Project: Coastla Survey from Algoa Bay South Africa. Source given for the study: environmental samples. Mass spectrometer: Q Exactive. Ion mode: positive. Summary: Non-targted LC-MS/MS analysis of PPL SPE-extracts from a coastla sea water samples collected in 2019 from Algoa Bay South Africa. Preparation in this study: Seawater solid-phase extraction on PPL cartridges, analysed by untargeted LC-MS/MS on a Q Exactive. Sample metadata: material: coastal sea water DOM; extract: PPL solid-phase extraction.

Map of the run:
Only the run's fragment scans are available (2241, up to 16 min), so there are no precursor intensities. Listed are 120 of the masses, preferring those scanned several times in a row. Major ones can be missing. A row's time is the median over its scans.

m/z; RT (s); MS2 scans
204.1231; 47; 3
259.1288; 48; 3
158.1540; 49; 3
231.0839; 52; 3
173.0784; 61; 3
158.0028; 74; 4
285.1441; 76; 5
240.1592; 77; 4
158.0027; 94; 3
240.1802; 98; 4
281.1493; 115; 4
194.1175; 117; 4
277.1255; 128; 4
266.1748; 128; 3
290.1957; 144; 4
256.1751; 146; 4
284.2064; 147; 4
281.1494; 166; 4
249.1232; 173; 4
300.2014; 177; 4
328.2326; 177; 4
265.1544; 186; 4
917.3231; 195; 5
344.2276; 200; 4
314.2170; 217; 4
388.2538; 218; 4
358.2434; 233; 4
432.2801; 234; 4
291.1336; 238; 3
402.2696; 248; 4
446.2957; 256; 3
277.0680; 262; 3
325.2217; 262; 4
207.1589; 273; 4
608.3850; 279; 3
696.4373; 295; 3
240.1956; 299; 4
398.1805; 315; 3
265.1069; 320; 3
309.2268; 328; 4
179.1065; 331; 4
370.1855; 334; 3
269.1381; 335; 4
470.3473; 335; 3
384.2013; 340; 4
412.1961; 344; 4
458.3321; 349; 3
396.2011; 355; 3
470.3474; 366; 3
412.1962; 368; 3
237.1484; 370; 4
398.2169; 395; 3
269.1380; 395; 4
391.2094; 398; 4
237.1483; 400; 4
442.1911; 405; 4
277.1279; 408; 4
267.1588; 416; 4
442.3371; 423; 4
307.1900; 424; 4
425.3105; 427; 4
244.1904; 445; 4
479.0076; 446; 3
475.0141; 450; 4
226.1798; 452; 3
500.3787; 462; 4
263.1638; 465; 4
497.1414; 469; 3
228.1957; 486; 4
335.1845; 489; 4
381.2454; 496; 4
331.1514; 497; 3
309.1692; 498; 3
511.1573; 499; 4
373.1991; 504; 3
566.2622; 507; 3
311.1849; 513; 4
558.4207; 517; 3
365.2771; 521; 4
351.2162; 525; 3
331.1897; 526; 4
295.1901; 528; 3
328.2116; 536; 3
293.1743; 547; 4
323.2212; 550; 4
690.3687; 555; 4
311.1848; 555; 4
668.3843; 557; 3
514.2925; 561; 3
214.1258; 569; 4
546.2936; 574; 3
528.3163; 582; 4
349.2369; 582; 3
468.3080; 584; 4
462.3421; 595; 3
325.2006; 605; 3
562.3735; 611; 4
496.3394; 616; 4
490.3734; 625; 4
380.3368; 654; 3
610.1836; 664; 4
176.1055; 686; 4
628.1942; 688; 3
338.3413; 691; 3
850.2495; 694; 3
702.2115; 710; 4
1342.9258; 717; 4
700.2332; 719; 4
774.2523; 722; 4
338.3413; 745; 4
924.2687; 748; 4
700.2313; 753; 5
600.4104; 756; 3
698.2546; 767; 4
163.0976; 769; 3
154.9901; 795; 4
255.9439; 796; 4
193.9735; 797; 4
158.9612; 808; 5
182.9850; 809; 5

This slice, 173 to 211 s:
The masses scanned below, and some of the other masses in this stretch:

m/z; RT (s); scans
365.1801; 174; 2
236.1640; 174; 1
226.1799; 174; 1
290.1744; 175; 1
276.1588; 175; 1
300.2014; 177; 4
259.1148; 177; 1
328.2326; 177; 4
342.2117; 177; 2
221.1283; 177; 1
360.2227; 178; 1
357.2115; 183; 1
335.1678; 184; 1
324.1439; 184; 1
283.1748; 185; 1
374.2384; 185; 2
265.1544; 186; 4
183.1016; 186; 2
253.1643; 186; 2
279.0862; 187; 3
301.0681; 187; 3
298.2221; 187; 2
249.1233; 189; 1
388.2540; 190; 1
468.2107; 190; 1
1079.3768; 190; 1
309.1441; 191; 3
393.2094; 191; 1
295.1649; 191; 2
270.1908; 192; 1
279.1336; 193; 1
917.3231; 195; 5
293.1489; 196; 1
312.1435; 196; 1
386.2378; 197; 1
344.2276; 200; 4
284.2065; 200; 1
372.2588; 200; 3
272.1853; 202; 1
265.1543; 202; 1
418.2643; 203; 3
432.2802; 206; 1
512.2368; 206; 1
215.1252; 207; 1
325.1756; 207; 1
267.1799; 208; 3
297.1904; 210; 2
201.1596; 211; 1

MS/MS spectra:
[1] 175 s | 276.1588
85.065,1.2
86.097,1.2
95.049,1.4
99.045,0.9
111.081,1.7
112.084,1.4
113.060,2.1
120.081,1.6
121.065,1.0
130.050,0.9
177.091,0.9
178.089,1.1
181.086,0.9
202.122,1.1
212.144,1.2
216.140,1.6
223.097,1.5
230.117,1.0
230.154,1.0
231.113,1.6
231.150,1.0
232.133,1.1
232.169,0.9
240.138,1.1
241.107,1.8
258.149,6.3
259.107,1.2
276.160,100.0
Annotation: Ion formula C16H22NO3+; adduct and structure open.
Peak assignments: 85.065: C5H9O+; 86.097: C5H12N+; 95.049: C6H7O+; 99.045: C5H7O2+; 111.081: C7H11O+; 113.060: C6H9O2+; 120.081: C8H10N+; 121.065: C8H9O+; 130.050: C5H8NO3+; 177.091: C11H13O2+ loss of C5H9NO; 181.086: C10H13O3+ loss of C6H9N; 202.122: C13H16NO+ loss of C3H6O2; 212.144: C15H18N+ loss of CH2O2 + H2O; 230.117: C14H16NO2+ loss of C2H6O; 230.154: C15H20NO+ loss of CH2O2; 232.133: C14H18NO2+ loss of C2H4O; 232.169: C15H22NO+ loss of CO2; 240.138: C16H18NO+ loss of 2 H2O; 258.149: C16H20NO2+ loss of H2O; 276.160: C16H22NO3+ precursor

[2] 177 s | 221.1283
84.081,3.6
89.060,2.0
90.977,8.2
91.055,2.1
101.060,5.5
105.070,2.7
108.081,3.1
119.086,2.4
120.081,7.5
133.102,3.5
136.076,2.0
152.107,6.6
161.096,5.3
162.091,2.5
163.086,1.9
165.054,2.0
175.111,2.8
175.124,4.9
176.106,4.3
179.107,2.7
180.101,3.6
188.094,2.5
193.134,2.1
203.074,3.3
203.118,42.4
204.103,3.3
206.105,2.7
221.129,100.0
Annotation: C12H17N2O2+; most likely C12H16N2O2 as [M+H]+. No structure assigned.
Peak assignments: 84.081: C5H10N+; 91.055: C7H7+; 101.060: C5H9O2+; 105.070: C8H9+; 108.081: C7H10N+; 119.086: C9H11+; 120.081: C8H10N+; 133.102: C10H13+ loss of C2H4N2O2; 136.076: C8H10NO+ loss of C4H7NO; 152.107: C9H14NO+ loss of C3H3NO; 161.096: C11H13O+ loss of CH4N2O; 162.091: C10H12NO+ loss of C2H5NO; 163.086: C9H11N2O+ loss of C3H6O; 179.107: C11H15O2+ loss of CH2N2; 180.101: C10H14NO2+ loss of C2H3N; 193.134: C11H17N2O+ loss of CO; 203.118: C12H15N2O+ loss of H2O; 204.103: C12H14NO2+ loss of NH3; 221.129: C12H17N2O2+ precursor

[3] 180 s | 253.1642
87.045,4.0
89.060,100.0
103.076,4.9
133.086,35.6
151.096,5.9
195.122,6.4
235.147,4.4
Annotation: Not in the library, but it fragments like Tetraethyleneglycol monobutyl ether (CCCCOCCOCCOCCOCCO) offset by +1.9793 = +O -CH2. Formula C11H24O6, [M+H]+. The formula is firmer than the structure.
Peak assignments: 87.045: C4H7O2+; 89.060: C4H9O2+; 103.076: C5H11O2+; 133.086: C6H13O3+; 151.096: C6H15O4+; 195.122: C8H19O5+ loss of C3H6O

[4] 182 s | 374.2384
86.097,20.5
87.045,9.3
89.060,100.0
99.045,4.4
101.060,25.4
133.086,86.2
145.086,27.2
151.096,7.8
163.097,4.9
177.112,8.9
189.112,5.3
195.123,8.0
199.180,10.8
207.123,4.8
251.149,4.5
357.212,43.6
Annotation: Ion formula C15H36NO9+; adduct and structure open. Class: Glycerolipids.
Peak assignments: 87.045: C4H7O2+; 89.060: C4H9O2+; 99.045: C5H7O2+; 101.060: C5H9O2+; 133.086: C6H13O3+; 145.086: C7H13O3+; 151.096: C6H15O4+; 163.097: C7H15O4+; 177.112: C8H17O4+; 189.112: C9H17O4+; 195.123: C8H19O5+; 357.212: C15H33O9+ loss of NH3

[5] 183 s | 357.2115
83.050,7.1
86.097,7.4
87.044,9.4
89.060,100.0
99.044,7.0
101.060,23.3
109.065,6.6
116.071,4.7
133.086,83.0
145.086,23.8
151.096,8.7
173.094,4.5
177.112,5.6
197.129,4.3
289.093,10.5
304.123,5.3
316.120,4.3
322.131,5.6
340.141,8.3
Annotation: C15H33O9+; most likely C15H32O9 as [M+H]+. No structure assigned.
Peak assignments: 83.050: C5H7O+; 87.044: C4H7O2+; 89.060: C4H9O2+; 99.044: C5H7O2+; 101.060: C5H9O2+; 109.065: C7H9O+; 133.086: C6H13O3+; 145.086: C7H13O3+; 151.096: C6H15O4+; 177.112: C8H17O4+
Possible structures for C15H32O9 [M+H]+ (probability): 1,3-bis[2-[2-(2-hydroxyethoxy)ethoxy]ethoxy]propan-2-ol, OCCOCCOCCOCC(O)COCCOCCOCCO (7%); OCCOCCOCCOCCOCC(O)COCCOCCO (in silico) (4%); none of these (89%)

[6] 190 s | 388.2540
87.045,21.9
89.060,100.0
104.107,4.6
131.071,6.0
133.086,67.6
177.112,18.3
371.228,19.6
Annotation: [M+NH4]+ of C16H34O9, probably Octaethylene glycol, OCCOCCOCCOCCOCCOCCOCCOCCO. Class: Organooxygen compounds.
Peak assignments: 87.045: C4H7O2+; 89.060: C4H9O2+; 131.071: C6H11O3+; 133.086: C6H13O3+; 177.112: C8H17O4+; 371.228: C16H35O9+ loss of NH3
Possible structures for C16H34O9 [M+NH4]+ (probability): Octaethylene glycol, OCCOCCOCCOCCOCCOCCOCCOCCO (73%); none of these (27%)

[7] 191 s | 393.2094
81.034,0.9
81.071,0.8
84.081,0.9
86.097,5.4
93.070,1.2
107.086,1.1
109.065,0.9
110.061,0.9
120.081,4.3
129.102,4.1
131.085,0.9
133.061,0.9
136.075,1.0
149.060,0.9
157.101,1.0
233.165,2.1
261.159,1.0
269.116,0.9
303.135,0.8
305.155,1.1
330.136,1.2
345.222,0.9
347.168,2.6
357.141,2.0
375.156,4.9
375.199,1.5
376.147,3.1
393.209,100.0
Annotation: Appears at about the same time as scan 6, and together they fit one molecule, C16H34O9, as [M+NH4]+ there and [M+Na]+ here. From this scan alone: Precursor loses C2H6O to 347.168. Fragments with one fitting formula: 157.101 C12H13+, 131.085 C10H11+, 120.081 C8H10N+, 110.061 C6H8NO+, 109.065 C7H9O+, 107.086 C8H11+, 93.070 C7H9+, 86.097 C5H12N+, 84.081 C5H10N+, 81.034 C5H5O+. No confident formula. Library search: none.

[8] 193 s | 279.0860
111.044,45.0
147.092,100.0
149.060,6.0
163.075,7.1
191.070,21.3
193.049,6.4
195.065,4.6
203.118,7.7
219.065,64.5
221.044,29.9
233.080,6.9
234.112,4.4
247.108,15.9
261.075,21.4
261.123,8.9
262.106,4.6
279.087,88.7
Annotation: Tentative composition C14H15O6+.
Peak assignments: 111.044: C6H7O2+; 149.060: C9H9O2+; 163.075: C10H11O2+; 191.070: C11H11O3+ loss of C3H4O3; 193.049: C10H9O4+ loss of C4H6O2; 195.065: C10H11O4+ loss of C4H4O2; 219.065: C12H11O4+ loss of C2H4O2; 221.044: C11H9O5+ loss of C3H6O; 233.080: C13H13O4+ loss of CH2O2; 261.075: C14H13O5+ loss of H2O; 279.087: C14H15O6+ precursor

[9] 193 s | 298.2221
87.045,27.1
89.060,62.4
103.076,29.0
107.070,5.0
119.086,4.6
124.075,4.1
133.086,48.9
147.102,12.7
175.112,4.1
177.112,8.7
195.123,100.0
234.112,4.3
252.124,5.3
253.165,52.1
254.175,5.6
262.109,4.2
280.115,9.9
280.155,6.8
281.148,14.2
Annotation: Tentative composition C13H32NO6+.
Peak assignments: 87.045: C4H7O2+; 89.060: C4H9O2+; 103.076: C5H11O2+; 107.070: C4H11O3+; 119.086: C9H11+; 133.086: C6H13O3+; 147.102: C7H15O3+; 195.123: C8H19O5+; 253.165: C11H25O6+ loss of C2H7N

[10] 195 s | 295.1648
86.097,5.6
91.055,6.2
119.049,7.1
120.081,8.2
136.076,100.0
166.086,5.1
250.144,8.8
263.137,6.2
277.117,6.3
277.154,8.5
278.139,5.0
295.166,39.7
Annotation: Level 3: C15H22N2O4 | [M+H]+ | H-Tyr-Leu-OH or isomer | CC(C)CC(NC(=O)C(N)Cc1ccc(O)cc1)C(=O)O Could also be H-Tyr-Ile-OH (CCC(C)C(NC(=O)C(N)Cc1ccc(O)cc1)C(=O)O). (Organic acids and derivatives > Carboxylic acids and derivatives).
Peak assignments: 86.097: C5H12N+; 91.055: C7H7+; 119.049: C8H7O+; 120.081: C8H10N+; 136.076: C8H10NO+; 166.086: C9H12NO2+; 250.144: C14H20NO3+ loss of CH3NO; 278.139: C15H20NO4+ loss of NH3; 295.166: C15H23N2O4+ precursor

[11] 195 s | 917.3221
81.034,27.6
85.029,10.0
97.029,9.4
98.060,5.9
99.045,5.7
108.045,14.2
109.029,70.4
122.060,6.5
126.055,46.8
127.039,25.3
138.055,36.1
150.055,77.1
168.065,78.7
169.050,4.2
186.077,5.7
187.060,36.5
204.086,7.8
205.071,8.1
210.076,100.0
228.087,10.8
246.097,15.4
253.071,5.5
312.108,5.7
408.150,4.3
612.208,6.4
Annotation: C36H57N2O25+; most likely C36H56N2O25 as [M+H]+. No structure assigned.
Peak assignments: 81.034: C5H5O+; 85.029: C4H5O2+; 97.029: C5H5O2+; 98.060: C5H8NO+; 99.045: C5H7O2+; 108.045: C6H6NO+; 109.029: C6H5O2+; 122.060: C7H8NO+; 126.055: C6H8NO2+; 127.039: C6H7O3+; 138.055: C7H8NO2+; 150.055: C8H8NO2+; 168.065: C8H10NO3+; 169.050: C8H9O4+; 186.077: C8H12NO4+; 187.060: C8H11O5+; 204.086: C8H14NO5+; 205.071: C8H13O6+; 210.076: C10H12NO4+; 228.087: C10H14NO5+; 246.097: C10H16NO6+; 253.071: C12H13O6+; 312.108: C14H18NO7+; 408.150: C16H26NO11+

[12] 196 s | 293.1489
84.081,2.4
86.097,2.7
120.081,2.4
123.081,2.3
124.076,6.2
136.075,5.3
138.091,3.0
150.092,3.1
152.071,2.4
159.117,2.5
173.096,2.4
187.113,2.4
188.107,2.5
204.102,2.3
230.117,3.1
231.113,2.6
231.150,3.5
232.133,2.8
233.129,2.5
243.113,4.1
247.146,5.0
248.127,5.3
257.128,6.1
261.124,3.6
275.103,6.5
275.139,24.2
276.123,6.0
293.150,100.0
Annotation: Ion formula C15H21N2O4+; adduct and structure open.
Peak assignments: 84.081: C5H10N+; 86.097: C5H12N+; 120.081: C8H10N+; 123.081: C8H11O+; 124.076: C7H10NO+; 136.075: C8H10NO+; 138.091: C8H12NO+; 150.092: C9H12NO+; 152.071: C8H10NO2+; 159.117: C12H15+; 173.096: C12H13O+; 187.113: C13H15O+; 188.107: C12H14NO+; 204.102: C12H14NO2+ loss of C3H7NO2; 230.117: C14H16NO2+ loss of CH5NO2; 231.113: C13H15N2O2+ loss of C2H6O2; 231.150: C14H19N2O+ loss of CH2O3; 232.133: C14H18NO2+ loss of CH3NO2; 233.129: C13H17N2O2+ loss of C2H4O2; 243.113: C14H15N2O2+; 261.124: C14H17N2O3+ loss of CH4O; 275.139: C15H19N2O3+ loss of H2O; 276.123: C15H18NO4+ loss of NH3; 293.150: C15H21N2O4+ precursor

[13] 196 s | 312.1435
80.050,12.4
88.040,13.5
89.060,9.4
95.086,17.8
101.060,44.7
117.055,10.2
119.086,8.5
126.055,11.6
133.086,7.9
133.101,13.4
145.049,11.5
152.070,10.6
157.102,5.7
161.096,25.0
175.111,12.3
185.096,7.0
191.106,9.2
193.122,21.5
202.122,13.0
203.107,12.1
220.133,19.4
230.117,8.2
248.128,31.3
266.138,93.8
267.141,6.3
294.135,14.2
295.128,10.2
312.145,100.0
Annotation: C15H21NO6, [M+H]+: 3-Pyrrolidineacetic acid, 2-carboxy-4-[(1Z,3E,5R)-5-carboxy-1-methyl-1,3-hexadien-1-yl]-, (2S,3S,4S)- or an isomer (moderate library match). CC(=CC=CC(C)C(=O)O)C1CNC(C(=O)O)C1CC(=O)O.
Peak assignments: 80.050: C5H6N+; 88.040: C3H6NO2+; 95.086: C7H11+; 119.086: C9H11+; 126.055: C6H8NO2+; 133.101: C10H13+; 152.070: C8H10NO2+; 157.102: C12H13+; 161.096: C11H13O+; 175.111: C12H15O+; 185.096: C13H13O+; 191.106: C12H15O2+; 193.122: C12H17O2+; 202.122: C13H16NO+; 203.107: C13H15O2+; 220.133: C13H18NO2+ loss of C2H4O4; 230.117: C14H16NO2+; 248.128: C14H18NO3+ loss of CH2O2 + H2O; 266.138: C14H20NO4+ loss of CH2O2; 294.135: C15H20NO5+ loss of H2O; 312.145: C15H22NO6+ precursor

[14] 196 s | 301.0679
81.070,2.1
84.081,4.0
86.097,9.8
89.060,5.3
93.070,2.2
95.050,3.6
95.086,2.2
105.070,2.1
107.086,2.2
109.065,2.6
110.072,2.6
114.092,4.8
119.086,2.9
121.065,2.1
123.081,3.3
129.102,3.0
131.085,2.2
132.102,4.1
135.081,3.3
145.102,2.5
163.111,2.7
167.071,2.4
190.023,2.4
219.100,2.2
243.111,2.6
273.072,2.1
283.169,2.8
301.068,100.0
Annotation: Fragments with one fitting formula: 167.071 C9H11O3+, 145.102 C11H13+, 135.081 C9H11O+, 131.085 C10H11+, 129.102 C6H13N2O+, 123.081 C8H11O+, 121.065 C8H9O+, 119.086 C9H11+, 114.092 C6H12NO+, 110.072 C5H8N3+, 109.065 C7H9O+, 107.086 C8H11+, 105.070 C8H9+, 95.086 C7H11+, 95.050 C6H7O+, 93.070 C7H9+, 89.060 C4H9O2+, 86.097 C5H12N+, 84.081 C5H10N+, 81.070 C6H9+. No confident formula. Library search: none.

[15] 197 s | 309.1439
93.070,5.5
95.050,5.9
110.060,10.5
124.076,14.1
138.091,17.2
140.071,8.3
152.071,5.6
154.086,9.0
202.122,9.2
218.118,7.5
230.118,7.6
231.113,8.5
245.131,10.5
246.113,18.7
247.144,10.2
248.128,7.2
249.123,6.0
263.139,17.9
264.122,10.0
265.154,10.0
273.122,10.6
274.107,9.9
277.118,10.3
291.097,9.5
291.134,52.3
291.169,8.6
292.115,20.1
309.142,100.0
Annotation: Precursor loses H2O to 291.134, CH4O to 277.118, CO2 to 265.154, CH2O2 to 263.139. Fragments with one fitting formula: 152.071 C8H10NO2+, 140.071 C7H10NO2+, 138.091 C8H12NO+, 124.076 C7H10NO+, 110.060 C6H8NO+, 95.050 C6H7O+, 93.070 C7H9+. No confident formula. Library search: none.

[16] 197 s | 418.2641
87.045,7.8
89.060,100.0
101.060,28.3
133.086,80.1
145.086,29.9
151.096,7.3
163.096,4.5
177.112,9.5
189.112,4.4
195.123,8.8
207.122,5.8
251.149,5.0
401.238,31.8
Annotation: C17H40NO10+; most likely C17H36O10 as [M+NH4]+. No structure assigned. Class: Glycerolipids.
Peak assignments: 87.045: C4H7O2+; 89.060: C4H9O2+; 101.060: C5H9O2+; 133.086: C6H13O3+; 145.086: C7H13O3+; 151.096: C6H15O4+; 163.096: C7H15O4+; 177.112: C8H17O4+; 189.112: C9H17O4+; 195.123: C8H19O5+; 207.122: C9H19O5+; 401.238: C17H37O10+ loss of NH3
Possible structures for C17H36O10 [M+NH4]+ (probability): OCCOCCOCCOCCOCCOCC(O)COCCOCCO (in silico) (8%); OCCOCCOCCOCCOCC(O)COCCOCCOCCO (in silico) (7%); none of these (85%)

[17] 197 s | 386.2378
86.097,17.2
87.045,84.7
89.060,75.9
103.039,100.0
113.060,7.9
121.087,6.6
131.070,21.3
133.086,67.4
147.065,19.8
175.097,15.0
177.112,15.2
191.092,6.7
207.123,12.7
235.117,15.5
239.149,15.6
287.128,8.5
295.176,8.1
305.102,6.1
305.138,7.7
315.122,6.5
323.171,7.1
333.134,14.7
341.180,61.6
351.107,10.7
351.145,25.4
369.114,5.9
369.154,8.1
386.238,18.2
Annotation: C16H36NO9+; most likely C16H32O9 as [M+NH4]+. No structure assigned.
Peak assignments: 87.045: C4H7O2+; 89.060: C4H9O2+; 103.039: C4H7O3+; 113.060: C6H9O2+; 121.087: C5H13O3+; 131.070: C6H11O3+; 133.086: C6H13O3+; 147.065: C6H11O4+; 175.097: C8H15O4+; 177.112: C8H17O4+; 191.092: C8H15O5+; 207.123: C9H19O5+; 239.149: C10H23O6+; 295.176: C13H27O7+ loss of C3H9NO2; 323.171: C14H27O8+; 341.180: C14H29O9+ loss of C2H7N; 386.238: C16H36NO9+ precursor
Possible structures for C16H32O9 [M+NH4]+ (probability): CCOC(=O)COCCOCCOCCOCCOCCOCCO (14%); none of these (86%)

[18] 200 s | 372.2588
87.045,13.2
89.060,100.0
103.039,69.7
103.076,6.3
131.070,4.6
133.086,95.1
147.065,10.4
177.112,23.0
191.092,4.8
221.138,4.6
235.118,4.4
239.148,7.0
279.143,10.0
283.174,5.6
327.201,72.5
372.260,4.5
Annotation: C16H38NO8+; most likely C16H34O8 as [M+NH4]+. No structure assigned.
Peak assignments: 87.045: C4H7O2+; 89.060: C4H9O2+; 103.039: C4H7O3+; 103.076: C5H11O2+; 131.070: C6H11O3+; 133.086: C6H13O3+; 147.065: C6H11O4+; 177.112: C8H17O4+; 191.092: C8H15O5+; 327.201: C14H31O8+ loss of C2H7N; 372.260: C16H38NO8+ precursor
Possible structures for C16H34O8 [M+NH4]+ (probability): CCOCCOCCOCCOCCOCCOCCOCCO (13%); none of these (87%)

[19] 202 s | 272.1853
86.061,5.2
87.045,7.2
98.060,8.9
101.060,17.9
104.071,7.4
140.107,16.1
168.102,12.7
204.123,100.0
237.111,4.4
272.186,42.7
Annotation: Tentative composition C14H26NO4+.
Peak assignments: 86.061: C4H8NO+; 87.045: C4H7O2+; 98.060: C5H8NO+; 101.060: C5H9O2+; 104.071: C4H10NO2+; 140.107: C8H14NO+; 168.102: C9H14NO2+; 204.123: C9H18NO4+ loss of C5H8; 272.186: C14H26NO4+ precursor

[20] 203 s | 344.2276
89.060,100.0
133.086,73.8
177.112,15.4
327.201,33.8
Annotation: heptaethylene glycol, OCCOCCOCCOCCOCCOCCOCCO; C14H30O8, [M+NH4]+. No standard was run.
Peak assignments: 89.060: C4H9O2+; 133.086: C6H13O3+; 177.112: C8H17O4+; 327.201: C14H31O8+ loss of NH3
Possible structures for C14H30O8 [M+NH4]+ (probability): heptaethylene glycol, OCCOCCOCCOCCOCCOCCOCCO (96%); none of these (4%)

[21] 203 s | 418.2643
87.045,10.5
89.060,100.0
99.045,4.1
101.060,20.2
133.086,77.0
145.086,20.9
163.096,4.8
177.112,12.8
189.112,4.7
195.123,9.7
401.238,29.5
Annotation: C17H40NO10+; most likely C17H36O10 as [M+NH4]+. No structure assigned. Class: Glycerolipids.
Peak assignments: 87.045: C4H7O2+; 89.060: C4H9O2+; 99.045: C5H7O2+; 101.060: C5H9O2+; 133.086: C6H13O3+; 145.086: C7H13O3+; 163.096: C7H15O4+; 177.112: C8H17O4+; 189.112: C9H17O4+; 195.123: C8H19O5+; 401.238: C17H37O10+ loss of NH3
Possible structures for C17H36O10 [M+NH4]+ (probability): OCCOCCOCCOCCOCCOCC(O)COCCOCCO (in silico) (8%); OCCOCCOCCOCCOCC(O)COCCOCCOCCO (in silico) (7%); none of these (85%)

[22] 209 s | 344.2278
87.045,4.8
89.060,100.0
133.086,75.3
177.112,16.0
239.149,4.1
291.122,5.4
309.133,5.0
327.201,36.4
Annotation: heptaethylene glycol, OCCOCCOCCOCCOCCOCCOCCO; C14H30O8, [M+NH4]+. No standard was run. Class: Organooxygen compounds.
Peak assignments: 87.045: C4H7O2+; 89.060: C4H9O2+; 133.086: C6H13O3+; 177.112: C8H17O4+; 239.149: C10H23O6+; 327.201: C14H31O8+ loss of NH3
Possible structures for C14H30O8 [M+NH4]+ (probability): heptaethylene glycol, OCCOCCOCCOCCOCCOCCOCCO (94%); none of these (6%)

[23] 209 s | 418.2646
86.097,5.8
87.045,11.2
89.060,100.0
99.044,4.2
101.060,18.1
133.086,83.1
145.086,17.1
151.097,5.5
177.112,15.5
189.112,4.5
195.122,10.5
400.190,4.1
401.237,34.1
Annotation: C17H40NO10+; most likely C17H36O10 as [M+NH4]+. No structure assigned. Class: Glycerolipids.
Peak assignments: 87.045: C4H7O2+; 89.060: C4H9O2+; 99.044: C5H7O2+; 101.060: C5H9O2+; 133.086: C6H13O3+; 145.086: C7H13O3+; 151.097: C6H15O4+; 177.112: C8H17O4+; 189.112: C9H17O4+; 195.122: C8H19O5+
Possible structures for C17H36O10 [M+NH4]+ (probability): OCCOCCOCCOCCOCCOCC(O)COCCOCCO (in silico) (8%); OCCOCCOCCOCCOCC(O)COCCOCCOCCO (in silico) (7%); none of these (85%)

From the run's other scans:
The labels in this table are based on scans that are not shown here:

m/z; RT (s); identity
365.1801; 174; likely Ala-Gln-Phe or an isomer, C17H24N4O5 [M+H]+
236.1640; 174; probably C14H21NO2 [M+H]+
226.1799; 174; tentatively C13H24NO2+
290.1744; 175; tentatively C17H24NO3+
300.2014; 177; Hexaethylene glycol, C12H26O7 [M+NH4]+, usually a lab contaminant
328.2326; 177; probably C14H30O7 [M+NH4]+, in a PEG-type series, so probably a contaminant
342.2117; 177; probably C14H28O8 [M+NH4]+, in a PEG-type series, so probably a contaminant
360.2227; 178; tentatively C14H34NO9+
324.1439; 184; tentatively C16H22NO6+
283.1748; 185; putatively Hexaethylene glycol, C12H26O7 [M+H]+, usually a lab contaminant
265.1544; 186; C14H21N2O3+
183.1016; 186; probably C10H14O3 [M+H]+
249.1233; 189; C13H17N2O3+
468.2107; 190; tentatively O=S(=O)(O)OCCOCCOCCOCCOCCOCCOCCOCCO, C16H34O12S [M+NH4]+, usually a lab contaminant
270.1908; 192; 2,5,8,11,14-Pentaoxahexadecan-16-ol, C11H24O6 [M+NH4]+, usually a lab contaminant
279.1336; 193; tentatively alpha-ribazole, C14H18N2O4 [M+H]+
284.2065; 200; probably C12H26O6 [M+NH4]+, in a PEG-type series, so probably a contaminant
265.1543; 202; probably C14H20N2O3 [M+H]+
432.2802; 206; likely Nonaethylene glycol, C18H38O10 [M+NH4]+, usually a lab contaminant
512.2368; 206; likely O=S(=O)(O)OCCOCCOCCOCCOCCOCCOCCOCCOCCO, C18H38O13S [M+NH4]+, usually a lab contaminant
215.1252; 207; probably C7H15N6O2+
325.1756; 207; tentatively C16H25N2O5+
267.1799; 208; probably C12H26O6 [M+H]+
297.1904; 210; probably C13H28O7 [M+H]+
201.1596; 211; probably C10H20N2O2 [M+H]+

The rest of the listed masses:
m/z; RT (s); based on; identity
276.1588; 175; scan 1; C16H22NO3+
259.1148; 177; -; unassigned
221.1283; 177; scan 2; probably C12H16N2O2 [M+H]+
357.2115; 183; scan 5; probably C15H32O9 [M+H]+
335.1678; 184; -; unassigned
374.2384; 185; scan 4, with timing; probably [M+NH4]+ of the molecule that gives 357.2115 (C15H32O9)
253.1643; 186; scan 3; probably C11H24O6 [M+H]+
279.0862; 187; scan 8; tentatively C14H15O6+
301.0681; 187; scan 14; unassigned
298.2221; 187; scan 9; tentatively C13H32NO6+
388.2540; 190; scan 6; likely Octaethylene glycol, C16H34O9 [M+NH4]+, usually a lab contaminant
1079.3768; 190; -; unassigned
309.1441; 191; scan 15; unassigned
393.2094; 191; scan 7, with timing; probably [M+Na]+ of the molecule that gives 388.2540 (likely Octaethylene glycol), usually a lab contaminant
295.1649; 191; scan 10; tentatively H-Tyr-Leu-OH or an isomer, C15H22N2O4 [M+H]+
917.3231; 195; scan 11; probably C36H56N2O25 [M+H]+
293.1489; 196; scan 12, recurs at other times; C15H21N2O4+ (perhaps background, or a peak's tail)
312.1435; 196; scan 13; tentatively 3-Pyrrolidineacetic acid, 2-carboxy-4-[(1Z,3E,5R)-5-carboxy-1-methyl-1,3-hexadien-1-yl]-, (2S,3S,4S)- or an isomer, C15H21NO6 [M+H]+
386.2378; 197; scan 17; probably C16H32O9 [M+NH4]+, in a PEG-type series, so probably a contaminant
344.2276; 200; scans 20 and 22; heptaethylene glycol, C14H30O8 [M+NH4]+, usually a lab contaminant
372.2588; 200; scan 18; probably C16H34O8 [M+NH4]+, in a PEG-type series, so probably a contaminant
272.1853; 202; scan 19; tentatively C14H26NO4+
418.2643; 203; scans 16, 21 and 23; probably C17H36O10 [M+NH4]+, in a PEG-type series, so probably a contaminant

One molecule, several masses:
- At 183 s, 2 masses probably come from one molecule, C15H32O9: 357.2115 [M+H]+ and 374.2384 [M+NH4]+.
- At 190 s, 2 masses probably come from one molecule, likely Octaethylene glycol (C16H34O9), usually a lab contaminant: 388.2540 [M+NH4]+ and 393.2094 [M+Na]+.